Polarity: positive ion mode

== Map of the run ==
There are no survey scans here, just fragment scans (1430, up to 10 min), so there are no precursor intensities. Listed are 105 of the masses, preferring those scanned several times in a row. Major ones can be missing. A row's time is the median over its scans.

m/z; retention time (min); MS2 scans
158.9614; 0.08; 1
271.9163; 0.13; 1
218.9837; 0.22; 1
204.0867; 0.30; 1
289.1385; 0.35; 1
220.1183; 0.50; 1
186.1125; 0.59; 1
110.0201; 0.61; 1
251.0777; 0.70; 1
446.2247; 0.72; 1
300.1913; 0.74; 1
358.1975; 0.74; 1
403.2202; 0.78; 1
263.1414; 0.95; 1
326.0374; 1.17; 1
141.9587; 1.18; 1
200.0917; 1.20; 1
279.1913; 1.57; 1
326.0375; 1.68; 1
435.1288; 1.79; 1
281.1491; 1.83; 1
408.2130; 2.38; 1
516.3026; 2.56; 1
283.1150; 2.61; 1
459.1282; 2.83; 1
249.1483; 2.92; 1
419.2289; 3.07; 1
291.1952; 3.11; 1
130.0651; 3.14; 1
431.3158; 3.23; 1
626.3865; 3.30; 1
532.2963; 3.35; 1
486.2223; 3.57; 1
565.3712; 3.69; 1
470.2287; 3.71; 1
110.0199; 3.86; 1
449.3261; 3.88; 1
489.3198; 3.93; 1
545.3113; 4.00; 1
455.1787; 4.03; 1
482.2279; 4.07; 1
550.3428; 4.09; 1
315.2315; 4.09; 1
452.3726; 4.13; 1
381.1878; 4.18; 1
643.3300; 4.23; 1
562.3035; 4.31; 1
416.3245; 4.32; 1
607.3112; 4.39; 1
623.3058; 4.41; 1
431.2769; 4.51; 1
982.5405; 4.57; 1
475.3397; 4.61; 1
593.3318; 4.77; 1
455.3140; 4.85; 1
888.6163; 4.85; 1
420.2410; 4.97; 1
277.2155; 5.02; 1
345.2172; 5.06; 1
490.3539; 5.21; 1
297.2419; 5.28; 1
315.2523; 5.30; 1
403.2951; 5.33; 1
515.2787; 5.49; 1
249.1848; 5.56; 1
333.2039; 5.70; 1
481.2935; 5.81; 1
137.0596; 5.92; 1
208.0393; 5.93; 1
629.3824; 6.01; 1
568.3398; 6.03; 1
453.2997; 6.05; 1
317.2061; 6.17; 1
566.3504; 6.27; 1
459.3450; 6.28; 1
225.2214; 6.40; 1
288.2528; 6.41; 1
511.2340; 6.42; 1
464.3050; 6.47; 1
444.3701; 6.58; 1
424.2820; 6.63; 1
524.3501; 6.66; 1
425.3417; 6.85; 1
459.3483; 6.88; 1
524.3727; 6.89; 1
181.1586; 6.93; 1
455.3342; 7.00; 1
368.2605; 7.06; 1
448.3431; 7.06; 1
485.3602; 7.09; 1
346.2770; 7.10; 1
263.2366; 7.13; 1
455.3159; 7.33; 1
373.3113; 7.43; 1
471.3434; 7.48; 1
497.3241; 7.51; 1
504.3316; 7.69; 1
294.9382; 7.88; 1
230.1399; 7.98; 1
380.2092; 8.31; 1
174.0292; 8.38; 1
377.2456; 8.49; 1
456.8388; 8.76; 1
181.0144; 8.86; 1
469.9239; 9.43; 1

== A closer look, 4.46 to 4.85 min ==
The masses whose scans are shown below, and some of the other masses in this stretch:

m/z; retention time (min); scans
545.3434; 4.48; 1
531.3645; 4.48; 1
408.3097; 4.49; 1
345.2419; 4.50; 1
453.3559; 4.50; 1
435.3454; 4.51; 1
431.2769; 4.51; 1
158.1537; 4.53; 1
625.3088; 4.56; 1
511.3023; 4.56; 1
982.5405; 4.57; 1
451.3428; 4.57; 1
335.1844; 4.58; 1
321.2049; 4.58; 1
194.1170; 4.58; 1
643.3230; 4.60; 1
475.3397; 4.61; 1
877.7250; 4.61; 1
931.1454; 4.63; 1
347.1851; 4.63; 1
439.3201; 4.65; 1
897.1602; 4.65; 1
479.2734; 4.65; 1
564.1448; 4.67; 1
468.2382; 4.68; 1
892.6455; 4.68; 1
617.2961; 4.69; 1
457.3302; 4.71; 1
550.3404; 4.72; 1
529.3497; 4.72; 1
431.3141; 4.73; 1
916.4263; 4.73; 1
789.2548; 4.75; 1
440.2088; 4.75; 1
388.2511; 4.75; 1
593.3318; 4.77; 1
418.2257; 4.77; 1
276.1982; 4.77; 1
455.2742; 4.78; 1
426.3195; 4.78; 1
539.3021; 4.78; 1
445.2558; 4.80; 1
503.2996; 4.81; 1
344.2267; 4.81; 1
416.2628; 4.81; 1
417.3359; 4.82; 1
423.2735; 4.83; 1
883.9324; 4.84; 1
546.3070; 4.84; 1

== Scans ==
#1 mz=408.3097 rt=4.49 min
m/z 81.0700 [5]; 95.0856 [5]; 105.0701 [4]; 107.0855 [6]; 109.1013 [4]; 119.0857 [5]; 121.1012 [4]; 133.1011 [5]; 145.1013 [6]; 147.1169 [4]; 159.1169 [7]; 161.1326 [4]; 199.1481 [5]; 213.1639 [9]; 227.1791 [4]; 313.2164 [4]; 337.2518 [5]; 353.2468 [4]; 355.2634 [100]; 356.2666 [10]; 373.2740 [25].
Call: Tentatively 7alpha-hydroxy-3-oxo-5beta-cholan-24-oate, CC(CCC(=O)O)C1CCC2C3C(O)CC4CC(=O)CCC4(C)C3CCC12C or a related isomer (C24H38O4, [M+NH4]+). Likely class: Steroids and steroid derivatives.
Assigned peaks:
- m/z 81.0700 C6H9+
- m/z 95.0856 C7H11+
- m/z 105.0701 C8H9+
- m/z 107.0855 C8H11+
- m/z 109.1013 C8H13+
- m/z 119.0857 C9H11+
- m/z 121.1012 C9H13+
- m/z 133.1011 C10H13+
- m/z 145.1013 C11H13+
- m/z 147.1169 C11H15+
- m/z 159.1169 C12H15+
- m/z 161.1326 C12H17+
- m/z 199.1481 C15H19+
- m/z 213.1639 C16H21+
- m/z 313.2164 C21H29O2+
- m/z 337.2518 C24H33O+
- m/z 355.2634 C24H35O2+
- m/z 373.2740 C24H37O3+

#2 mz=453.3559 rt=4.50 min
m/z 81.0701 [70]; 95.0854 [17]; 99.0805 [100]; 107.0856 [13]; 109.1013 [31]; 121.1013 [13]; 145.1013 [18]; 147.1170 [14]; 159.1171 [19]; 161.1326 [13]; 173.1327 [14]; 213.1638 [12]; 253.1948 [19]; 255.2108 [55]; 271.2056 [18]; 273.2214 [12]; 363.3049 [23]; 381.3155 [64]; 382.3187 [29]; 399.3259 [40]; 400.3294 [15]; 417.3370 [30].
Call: C27H49O5+; most likely C27H48O5 as [M+H]+. No structure assigned.
Assigned peaks:
- m/z 81.0701 C6H9+
- m/z 95.0854 C7H11+
- m/z 99.0805 C6H11O+
- m/z 107.0856 C8H11+
- m/z 109.1013 C8H13+
- m/z 121.1013 C9H13+
- m/z 145.1013 C11H13+
- m/z 147.1170 C11H15+
- m/z 159.1171 C12H15+
- m/z 161.1326 C12H17+
- m/z 173.1327 C13H17+
- m/z 213.1638 C16H21+
- m/z 363.3049 C27H39+
- m/z 381.3155 C27H41O+
- m/z 399.3259 C27H43O2+
- m/z 417.3370 C27H45O3+

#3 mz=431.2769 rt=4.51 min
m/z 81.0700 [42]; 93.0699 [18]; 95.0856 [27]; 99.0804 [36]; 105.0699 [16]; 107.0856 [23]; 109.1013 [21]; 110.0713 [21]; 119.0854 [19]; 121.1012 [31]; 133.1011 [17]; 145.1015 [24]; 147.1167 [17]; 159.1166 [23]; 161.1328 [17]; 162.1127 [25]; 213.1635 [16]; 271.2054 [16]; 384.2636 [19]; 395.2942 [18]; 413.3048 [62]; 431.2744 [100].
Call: Ion formula C24H40NaO5+; adduct and structure open. Likely class: Steroids and steroid derivatives.
Assigned peaks:
- m/z 81.0700 C6H9+
- m/z 93.0699 C7H9+
- m/z 95.0856 C7H11+
- m/z 99.0804 C6H11O+
- m/z 105.0699 C8H9+
- m/z 107.0856 C8H11+
- m/z 109.1013 C8H13+
- m/z 119.0854 C9H11+
- m/z 121.1012 C9H13+
- m/z 133.1011 C10H13+
- m/z 145.1015 C11H13+
- m/z 147.1167 C11H15+
- m/z 159.1166 C12H15+
- m/z 161.1328 C12H17+
- m/z 213.1635 C16H21+
- m/z 271.2054 C19H27O+
- m/z 384.2636 C23H37NaO3+•
- m/z 431.2744 precursor

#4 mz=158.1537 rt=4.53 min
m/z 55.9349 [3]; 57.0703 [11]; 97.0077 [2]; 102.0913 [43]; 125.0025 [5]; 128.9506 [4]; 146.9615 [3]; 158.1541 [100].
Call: C9H20NO+; most likely C9H19NO as [M+H]+. No structure assigned.
Assigned peaks:
- m/z 57.0703 C4H9+
- m/z 102.0913 C5H12NO+
- m/z 158.1541 precursor
Structure candidates for C9H19NO [M+H]+, most likely first:
- 3-methyl-N-(2-methylpropyl)butanamide, CC(C)CNC(=O)CC(C)C (0.06)
- N-(2-methylpropyl)pentanamide, CCCCC(=O)NCC(C)C (0.06)
- N,N-dibutylformamide, CCCCN(C=O)CCCC (0.05)
- not listed (0.83)

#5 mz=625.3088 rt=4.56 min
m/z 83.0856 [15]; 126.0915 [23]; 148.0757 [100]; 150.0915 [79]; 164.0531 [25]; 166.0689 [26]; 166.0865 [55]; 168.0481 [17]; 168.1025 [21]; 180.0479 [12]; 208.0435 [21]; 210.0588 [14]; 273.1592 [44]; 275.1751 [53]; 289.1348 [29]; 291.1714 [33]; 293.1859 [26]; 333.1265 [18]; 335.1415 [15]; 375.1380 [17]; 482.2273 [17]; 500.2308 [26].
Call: C33H45N4O6S+; most likely C33H44N4O6S as [M+H]+. No structure assigned.
Assigned peaks:
- m/z 83.0856 C6H11+
- m/z 126.0915 C7H12NO+
- m/z 148.0757 C9H10NO+
- m/z 150.0915 C9H12NO+
- m/z 164.0531 C9H10NS+
- m/z 166.0689 C9H12NS+
- m/z 166.0865 C9H12NO2+
- m/z 168.0481 C8H10NOS+
- m/z 168.1025 C9H14NO2+
- m/z 180.0479 C9H10NOS+
- m/z 208.0435 C10H10NO2S+
- m/z 210.0588 C10H12NO2S+
- m/z 273.1592 C16H21N2O2+
- m/z 275.1751 C16H23N2O2+
- m/z 289.1348 C19H17N2O+
- m/z 291.1714 C16H23N2O3+
- m/z 293.1859 C16H25N2O3+
- m/z 375.1380 C19H23N2O4S+
- m/z 500.2308 C30H32N2O5+•

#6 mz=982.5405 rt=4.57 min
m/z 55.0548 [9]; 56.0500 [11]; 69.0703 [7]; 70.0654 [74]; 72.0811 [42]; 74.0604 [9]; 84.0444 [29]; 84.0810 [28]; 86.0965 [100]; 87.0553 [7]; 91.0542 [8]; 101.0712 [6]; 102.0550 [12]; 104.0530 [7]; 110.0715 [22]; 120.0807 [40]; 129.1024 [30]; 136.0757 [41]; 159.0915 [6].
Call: Ion formula probably C52H72N9O10+.
Assigned peaks:
- m/z 55.0548 C4H7+
- m/z 56.0500 C3H6N+
- m/z 69.0703 C5H9+
- m/z 70.0654 C4H8N+
- m/z 72.0811 C4H10N+
- m/z 74.0604 C3H8NO+
- m/z 84.0444 C4H6NO+
- m/z 84.0810 C5H10N+
- m/z 86.0965 C5H12N+
- m/z 87.0553 C3H7N2O+
- m/z 91.0542 C7H7+
- m/z 101.0712 C4H9N2O+
- m/z 102.0550 C4H8NO2+
- m/z 110.0715 C5H8N3+
- m/z 120.0807 C8H10N+
- m/z 129.1024 C6H13N2O+
- m/z 136.0757 C8H10NO+
- m/z 159.0915 C10H11N2+

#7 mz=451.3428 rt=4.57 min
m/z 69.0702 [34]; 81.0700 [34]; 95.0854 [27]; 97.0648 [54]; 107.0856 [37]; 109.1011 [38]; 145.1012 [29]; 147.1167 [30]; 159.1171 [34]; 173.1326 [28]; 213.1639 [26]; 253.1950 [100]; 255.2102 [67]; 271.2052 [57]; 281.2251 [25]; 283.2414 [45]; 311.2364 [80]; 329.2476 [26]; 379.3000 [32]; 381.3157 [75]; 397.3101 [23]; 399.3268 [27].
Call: C27H47O5+; most likely C27H46O5 as [M+H]+. No structure assigned. Likely class: Steroids and steroid derivatives.
Assigned peaks:
- m/z 69.0702 C5H9+
- m/z 81.0700 C6H9+
- m/z 95.0854 C7H11+
- m/z 97.0648 C6H9O+
- m/z 107.0856 C8H11+
- m/z 109.1011 C8H13+
- m/z 145.1012 C11H13+
- m/z 147.1167 C11H15+
- m/z 159.1171 C12H15+
- m/z 173.1326 C13H17+
- m/z 213.1639 C16H21+
- m/z 379.3000 C27H39O+
- m/z 397.3101 C27H41O2+

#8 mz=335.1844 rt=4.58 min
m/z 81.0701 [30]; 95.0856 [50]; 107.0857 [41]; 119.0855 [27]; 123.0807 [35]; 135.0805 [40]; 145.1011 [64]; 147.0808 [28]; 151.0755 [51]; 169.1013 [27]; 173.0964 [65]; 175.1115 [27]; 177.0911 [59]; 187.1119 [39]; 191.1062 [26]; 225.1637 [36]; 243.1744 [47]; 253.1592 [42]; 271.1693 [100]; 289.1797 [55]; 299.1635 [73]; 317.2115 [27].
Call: Ion formula probably C19H27O5+.
Assigned peaks:
- m/z 81.0701 C6H9+
- m/z 95.0856 C7H11+
- m/z 107.0857 C8H11+
- m/z 119.0855 C9H11+
- m/z 123.0807 C8H11O+
- m/z 135.0805 C9H11O+
- m/z 145.1011 C11H13+
- m/z 147.0808 C10H11O+
- m/z 151.0755 C9H11O2+
- m/z 169.1013 C13H13+
- m/z 173.0964 C12H13O+
- m/z 175.1115 C12H15O+
- m/z 177.0911 C11H13O2+
- m/z 187.1119 C13H15O+
- m/z 191.1062 C12H15O2+
- m/z 225.1637 C17H21+
- m/z 243.1744 C17H23O+
- m/z 253.1592 C18H21O+
- m/z 271.1693 C18H23O2+
- m/z 289.1797 C18H25O3+
- m/z 299.1635 C19H23O3+

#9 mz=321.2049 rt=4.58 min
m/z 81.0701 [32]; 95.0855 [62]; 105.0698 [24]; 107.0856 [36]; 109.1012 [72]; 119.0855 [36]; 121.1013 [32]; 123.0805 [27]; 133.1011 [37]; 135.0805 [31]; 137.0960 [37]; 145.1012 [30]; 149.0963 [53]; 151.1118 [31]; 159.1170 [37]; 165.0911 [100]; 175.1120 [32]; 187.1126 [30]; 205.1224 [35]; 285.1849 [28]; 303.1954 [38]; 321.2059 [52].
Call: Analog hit: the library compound | CC1CCC2(CO)C(C(=O)O)=CCCC2C1(C)CCC(CO)CCO | [M+H-2H2O]+ | delta +1.9793 | +O -CH2. That gives C19H29O4+. The link is tentative.
Assigned peaks:
- m/z 81.0701 C6H9+
- m/z 95.0855 C7H11+
- m/z 105.0698 C8H9+
- m/z 107.0856 C8H11+
- m/z 109.1012 C8H13+
- m/z 119.0855 C9H11+
- m/z 121.1013 C9H13+
- m/z 123.0805 C8H11O+
- m/z 133.1011 C10H13+
- m/z 135.0805 C9H11O+
- m/z 137.0960 C9H13O+
- m/z 145.1012 C11H13+
- m/z 149.0963 C10H13O+
- m/z 151.1118 C10H15O+
- m/z 159.1170 C12H15+
- m/z 175.1120 C12H15O+
- m/z 187.1126 C13H15O+
- m/z 205.1224 C13H17O2+
- m/z 285.1849 C19H25O2+
- m/z 303.1954 C19H27O3+
- m/z 321.2059 precursor

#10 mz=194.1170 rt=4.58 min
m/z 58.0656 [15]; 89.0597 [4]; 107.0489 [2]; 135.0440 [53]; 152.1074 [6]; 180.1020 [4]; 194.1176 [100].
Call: [M]+ of C11H16NO2; best candidate, uncertain: (4-carboxyphenyl)methyl-trimethylazanium, C[N+](C)(C)Cc1ccc(C(=O)O)cc1.
Assigned peaks:
- m/z 58.0656 C3H8N+
- m/z 107.0489 C7H7O+
- m/z 135.0440 C8H7O2+
- m/z 152.1074 C9H14NO+
- m/z 180.1020 C10H14NO2+
- m/z 194.1176 precursor
Structure candidates for C11H16NO2 [M]+, most likely first:
- (4-carboxyphenyl)methyl-trimethylazanium, C[N+](C)(C)Cc1ccc(C(=O)O)cc1 (0.56)
- (3-carboxyphenyl)methyl-trimethylazanium, C[N+](C)(C)Cc1cccc(C(=O)O)c1 (0.06)
- not listed (0.38)

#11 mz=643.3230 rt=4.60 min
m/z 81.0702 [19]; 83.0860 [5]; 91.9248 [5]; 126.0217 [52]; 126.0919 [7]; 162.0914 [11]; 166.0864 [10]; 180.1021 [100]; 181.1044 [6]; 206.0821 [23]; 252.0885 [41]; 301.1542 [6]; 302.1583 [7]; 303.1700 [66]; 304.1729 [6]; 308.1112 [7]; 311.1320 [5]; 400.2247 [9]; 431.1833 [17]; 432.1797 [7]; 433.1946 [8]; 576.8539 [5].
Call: Fragments with one fitting formula: 126.0919 C7H12NO+, 83.0860 C6H11+, 81.0702 C6H9+. Candidate ion formulas, none certain: C34H47N2O10+, score 0.09.

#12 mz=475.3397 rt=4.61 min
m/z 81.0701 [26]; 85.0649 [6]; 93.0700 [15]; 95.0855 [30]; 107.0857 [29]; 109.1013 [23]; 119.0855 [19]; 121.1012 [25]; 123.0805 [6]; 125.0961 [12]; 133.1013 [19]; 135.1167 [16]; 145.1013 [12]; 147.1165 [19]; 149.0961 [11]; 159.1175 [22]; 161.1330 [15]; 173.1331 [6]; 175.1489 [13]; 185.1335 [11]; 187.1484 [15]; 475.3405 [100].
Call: Ion formula probably C29H47O5+.
Assigned peaks:
- m/z 81.0701 C6H9+
- m/z 85.0649 C5H9O+
- m/z 93.0700 C7H9+
- m/z 95.0855 C7H11+
- m/z 107.0857 C8H11+
- m/z 109.1013 C8H13+
- m/z 119.0855 C9H11+
- m/z 121.1012 C9H13+
- m/z 123.0805 C8H11O+
- m/z 125.0961 C8H13O+
- m/z 133.1013 C10H13+
- m/z 135.1167 C10H15+
- m/z 145.1013 C11H13+
- m/z 147.1165 C11H15+
- m/z 149.0961 C10H13O+
- m/z 159.1175 C12H15+
- m/z 161.1330 C12H17+
- m/z 173.1331 C13H17+
- m/z 175.1489 C13H19+
- m/z 185.1335 C14H17+
- m/z 187.1484 C14H19+
- m/z 475.3405 precursor

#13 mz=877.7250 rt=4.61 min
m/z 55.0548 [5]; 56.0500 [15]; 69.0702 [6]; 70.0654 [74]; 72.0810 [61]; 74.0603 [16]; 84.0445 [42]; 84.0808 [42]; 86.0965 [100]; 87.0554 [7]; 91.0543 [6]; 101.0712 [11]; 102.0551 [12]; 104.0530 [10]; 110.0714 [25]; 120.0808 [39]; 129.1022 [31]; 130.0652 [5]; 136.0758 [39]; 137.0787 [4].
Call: Fragments with one fitting formula: 136.0758 C8H10NO+, 130.0652 C9H8N+, 120.0808 C8H10N+, 102.0551 C4H8NO2+, 101.0712 C4H9N2O+, 91.0543 C7H7+, 87.0554 C3H7N2O+, 86.0965 C5H12N+, 84.0808 C5H10N+, 84.0445 C4H6NO+, 74.0603 C3H8NO+, 72.0810 C4H10N+, 70.0654 C4H8N+, 69.0702 C5H9+, 56.0500 C3H6N+.

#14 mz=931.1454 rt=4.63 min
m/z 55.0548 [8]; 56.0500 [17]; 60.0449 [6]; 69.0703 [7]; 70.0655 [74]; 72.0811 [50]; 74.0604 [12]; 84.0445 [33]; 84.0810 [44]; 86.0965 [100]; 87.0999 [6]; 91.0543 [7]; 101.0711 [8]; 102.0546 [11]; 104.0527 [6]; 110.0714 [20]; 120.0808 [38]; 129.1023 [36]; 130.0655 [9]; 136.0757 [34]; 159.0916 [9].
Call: Fragments with one fitting formula: 159.0916 C10H11N2+, 130.0655 C9H8N+, 120.0808 C8H10N+, 102.0546 C4H8NO2+, 101.0711 C4H9N2O+, 91.0543 C7H7+, 86.0965 C5H12N+, 84.0810 C5H10N+, 84.0445 C4H6NO+, 74.0604 C3H8NO+, 72.0811 C4H10N+, 70.0655 C4H8N+, 69.0703 C5H9+, 60.0449 C2H6NO+, 56.0500 C3H6N+, 55.0548 C4H7+.

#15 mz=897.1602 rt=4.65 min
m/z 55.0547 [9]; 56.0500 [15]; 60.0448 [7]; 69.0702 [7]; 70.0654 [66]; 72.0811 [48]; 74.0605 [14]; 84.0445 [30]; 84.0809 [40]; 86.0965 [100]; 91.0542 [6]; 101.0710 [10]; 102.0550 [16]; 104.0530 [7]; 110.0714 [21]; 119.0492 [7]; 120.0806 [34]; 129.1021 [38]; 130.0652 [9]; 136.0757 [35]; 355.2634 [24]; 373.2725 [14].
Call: Fragments with one fitting formula: 130.0652 C9H8N+, 120.0806 C8H10N+, 102.0550 C4H8NO2+, 101.0710 C4H9N2O+, 91.0542 C7H7+, 86.0965 C5H12N+, 84.0809 C5H10N+, 84.0445 C4H6NO+, 74.0605 C3H8NO+, 72.0811 C4H10N+, 70.0654 C4H8N+, 69.0702 C5H9+, 60.0448 C2H6NO+, 56.0500 C3H6N+, 55.0547 C4H7+.

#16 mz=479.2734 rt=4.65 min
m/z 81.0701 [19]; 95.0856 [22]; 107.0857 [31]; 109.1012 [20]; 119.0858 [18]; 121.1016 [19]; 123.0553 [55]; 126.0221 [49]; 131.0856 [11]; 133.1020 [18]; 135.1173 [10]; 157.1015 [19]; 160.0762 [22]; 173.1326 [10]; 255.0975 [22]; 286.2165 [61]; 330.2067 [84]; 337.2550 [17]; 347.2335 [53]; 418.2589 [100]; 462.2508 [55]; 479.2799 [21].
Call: Ion formula probably C25H39N2O7+.
Assigned peaks:
- m/z 81.0701 C6H9+
- m/z 95.0856 C7H11+
- m/z 107.0857 C8H11+
- m/z 109.1012 C8H13+
- m/z 119.0858 C9H11+
- m/z 121.1016 C9H13+
- m/z 123.0553 C6H7N2O+
- m/z 131.0856 C10H11+
- m/z 133.1020 C10H13+
- m/z 135.1173 C10H15+
- m/z 157.1015 C12H13+
- m/z 160.0762 C10H10NO+
- m/z 173.1326 C13H17+
- m/z 255.0975 C11H15N2O5+
- m/z 286.2165 C19H28NO+
- m/z 330.2067 C20H28NO3+
- m/z 347.2335 C20H31N2O3+
- m/z 418.2589 C24H36NO5+
- m/z 462.2508 C25H36NO7+
- m/z 479.2799 precursor

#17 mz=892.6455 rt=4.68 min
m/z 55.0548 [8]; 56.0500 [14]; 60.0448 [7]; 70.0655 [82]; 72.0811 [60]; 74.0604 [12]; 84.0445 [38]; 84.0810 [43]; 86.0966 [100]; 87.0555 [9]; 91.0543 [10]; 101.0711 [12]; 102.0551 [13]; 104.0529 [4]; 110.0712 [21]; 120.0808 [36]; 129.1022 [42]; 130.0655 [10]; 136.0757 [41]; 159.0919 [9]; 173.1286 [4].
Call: Fragments with one fitting formula: 159.0919 C10H11N2+, 130.0655 C9H8N+, 120.0808 C8H10N+, 110.0712 C5H8N3+, 102.0551 C4H8NO2+, 101.0711 C4H9N2O+, 91.0543 C7H7+, 87.0555 C3H7N2O+, 86.0966 C5H12N+, 84.0810 C5H10N+, 84.0445 C4H6NO+, 74.0604 C3H8NO+, 72.0811 C4H10N+, 70.0655 C4H8N+, 60.0448 C2H6NO+, 56.0500 C3H6N+, 55.0548 C4H7+.

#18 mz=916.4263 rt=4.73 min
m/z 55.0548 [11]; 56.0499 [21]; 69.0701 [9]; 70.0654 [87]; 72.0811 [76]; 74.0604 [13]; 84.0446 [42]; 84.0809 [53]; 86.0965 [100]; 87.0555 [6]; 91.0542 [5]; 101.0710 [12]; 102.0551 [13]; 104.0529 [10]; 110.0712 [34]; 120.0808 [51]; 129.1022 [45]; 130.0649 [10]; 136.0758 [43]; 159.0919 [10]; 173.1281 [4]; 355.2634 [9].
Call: Fragments with one fitting formula: 159.0919 C10H11N2+, 130.0649 C9H8N+, 120.0808 C8H10N+, 110.0712 C5H8N3+, 102.0551 C4H8NO2+, 101.0710 C4H9N2O+, 91.0542 C7H7+, 87.0555 C3H7N2O+, 86.0965 C5H12N+, 84.0809 C5H10N+, 84.0446 C4H6NO+, 74.0604 C3H8NO+, 72.0811 C4H10N+, 70.0654 C4H8N+, 69.0701 C5H9+, 56.0499 C3H6N+, 55.0548 C4H7+.

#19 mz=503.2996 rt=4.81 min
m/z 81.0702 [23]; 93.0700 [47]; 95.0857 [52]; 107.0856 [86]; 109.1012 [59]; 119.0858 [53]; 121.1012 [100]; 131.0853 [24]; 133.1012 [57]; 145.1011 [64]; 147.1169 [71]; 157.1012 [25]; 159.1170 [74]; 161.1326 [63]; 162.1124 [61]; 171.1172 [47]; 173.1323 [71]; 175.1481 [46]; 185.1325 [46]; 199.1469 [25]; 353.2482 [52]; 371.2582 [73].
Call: Ion formula C29H43O7+; adduct and structure open.
Assigned peaks:
- m/z 81.0702 C6H9+
- m/z 93.0700 C7H9+
- m/z 95.0857 C7H11+
- m/z 107.0856 C8H11+
- m/z 109.1012 C8H13+
- m/z 119.0858 C9H11+
- m/z 121.1012 C9H13+
- m/z 131.0853 C10H11+
- m/z 133.1012 C10H13+
- m/z 145.1011 C11H13+
- m/z 147.1169 C11H15+
- m/z 157.1012 C12H13+
- m/z 159.1170 C12H15+
- m/z 161.1326 C12H17+
- m/z 171.1172 C13H15+
- m/z 173.1323 C13H17+
- m/z 175.1481 C13H19+
- m/z 185.1325 C14H17+
- m/z 353.2482 C24H33O2+
- m/z 371.2582 C24H35O3+

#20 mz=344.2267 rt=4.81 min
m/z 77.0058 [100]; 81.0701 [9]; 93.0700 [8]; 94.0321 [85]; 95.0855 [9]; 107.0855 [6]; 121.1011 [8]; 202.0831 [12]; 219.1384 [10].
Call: Ion formula C18H34NO3S+; adduct and structure open.
Assigned peaks:
- m/z 77.0058 C2H5OS+
- m/z 81.0701 C6H9+
- m/z 93.0700 C7H9+
- m/z 94.0321 C2H8NOS+
- m/z 95.0855 C7H11+
- m/z 107.0855 C8H11+
- m/z 121.1011 C9H13+

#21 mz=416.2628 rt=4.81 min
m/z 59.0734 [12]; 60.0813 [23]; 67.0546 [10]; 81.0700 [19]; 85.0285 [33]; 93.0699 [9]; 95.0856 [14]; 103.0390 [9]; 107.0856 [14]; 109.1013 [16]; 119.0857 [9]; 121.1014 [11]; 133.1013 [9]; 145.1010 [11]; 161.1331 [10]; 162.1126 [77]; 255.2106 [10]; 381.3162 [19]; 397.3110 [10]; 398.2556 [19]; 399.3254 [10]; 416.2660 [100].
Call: C21H38NO7+; most likely C21H37NO7 as [M+H]+. No structure assigned. Likely class: Fatty Acyls.
Assigned peaks:
- m/z 60.0813 C3H10N+
- m/z 67.0546 C5H7+
- m/z 81.0700 C6H9+
- m/z 85.0285 C4H5O2+
- m/z 93.0699 C7H9+
- m/z 95.0856 C7H11+
- m/z 103.0390 C4H7O3+
- m/z 107.0856 C8H11+
- m/z 109.1013 C8H13+
- m/z 119.0857 C9H11+
- m/z 121.1014 C9H13+
- m/z 133.1013 C10H13+
- m/z 145.1010 C11H13+
- m/z 161.1331 C12H17+
- m/z 162.1126 C7H16NO3+
- m/z 255.2106 C19H27+
- m/z 398.2556 C21H36NO6+
- m/z 416.2660 precursor

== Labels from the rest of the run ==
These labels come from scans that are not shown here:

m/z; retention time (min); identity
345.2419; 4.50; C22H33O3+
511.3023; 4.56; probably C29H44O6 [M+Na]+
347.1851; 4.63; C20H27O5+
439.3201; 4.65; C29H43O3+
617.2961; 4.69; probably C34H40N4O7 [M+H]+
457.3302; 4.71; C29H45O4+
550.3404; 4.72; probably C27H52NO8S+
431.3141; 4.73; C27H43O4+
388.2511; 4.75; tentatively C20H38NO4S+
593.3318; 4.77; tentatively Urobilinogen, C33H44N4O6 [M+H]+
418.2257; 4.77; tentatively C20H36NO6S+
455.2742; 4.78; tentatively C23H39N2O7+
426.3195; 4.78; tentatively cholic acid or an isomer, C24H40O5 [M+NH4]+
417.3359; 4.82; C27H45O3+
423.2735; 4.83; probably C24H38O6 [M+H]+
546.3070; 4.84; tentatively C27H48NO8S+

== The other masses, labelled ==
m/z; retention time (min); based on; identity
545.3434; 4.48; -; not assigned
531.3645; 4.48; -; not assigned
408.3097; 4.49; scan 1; tentatively 7alpha-hydroxy-3-oxo-5beta-cholan-24-oate or an isomer, C24H38O4 [M+NH4]+
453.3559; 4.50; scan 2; probably C27H48O5 [M+H]+
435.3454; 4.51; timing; probably [M+H-H2O]+ of the molecule that gives 453.3559 (C27H48O5)
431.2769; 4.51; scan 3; C24H40NaO5+
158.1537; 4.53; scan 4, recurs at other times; probably C9H19NO [M+H]+ (perhaps background, or a peak's tail)
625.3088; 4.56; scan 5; probably C33H44N4O6S [M+H]+
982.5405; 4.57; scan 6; tentatively C52H72N9O10+
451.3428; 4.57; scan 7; probably C27H46O5 [M+H]+
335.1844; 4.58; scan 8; tentatively C19H27O5+
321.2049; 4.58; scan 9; C19H29O4+
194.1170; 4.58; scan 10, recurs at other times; tentatively (4-carboxyphenyl)methyl-trimethylazanium, C11H16NO2 [M]+, usually a lab contaminant (perhaps background, or a peak's tail)
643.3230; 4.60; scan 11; not assigned
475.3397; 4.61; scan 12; tentatively C29H47O5+
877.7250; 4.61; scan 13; not assigned
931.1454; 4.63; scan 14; not assigned
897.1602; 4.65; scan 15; not assigned
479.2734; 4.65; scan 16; tentatively C25H39N2O7+
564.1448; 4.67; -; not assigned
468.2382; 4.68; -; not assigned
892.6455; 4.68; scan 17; not assigned
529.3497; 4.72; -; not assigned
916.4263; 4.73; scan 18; not assigned
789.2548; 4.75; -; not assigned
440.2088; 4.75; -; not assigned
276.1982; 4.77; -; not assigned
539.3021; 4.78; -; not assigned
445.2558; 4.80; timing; probably [M+Na]+ of the molecule that gives 423.2735 (C24H38O6)
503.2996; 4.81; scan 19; C29H43O7+
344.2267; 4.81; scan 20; C18H34NO3S+
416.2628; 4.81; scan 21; probably C21H37NO7 [M+H]+
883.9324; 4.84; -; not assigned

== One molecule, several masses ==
- At 4.50 min, 2 masses probably come from one molecule, C27H48O5: 453.3559 [M+H]+ and 435.3454 [M+H-H2O]+.
- At 4.83 min, 2 masses probably come from one molecule, C24H38O6: 423.2735 [M+H]+ and 445.2558 [M+Na]+.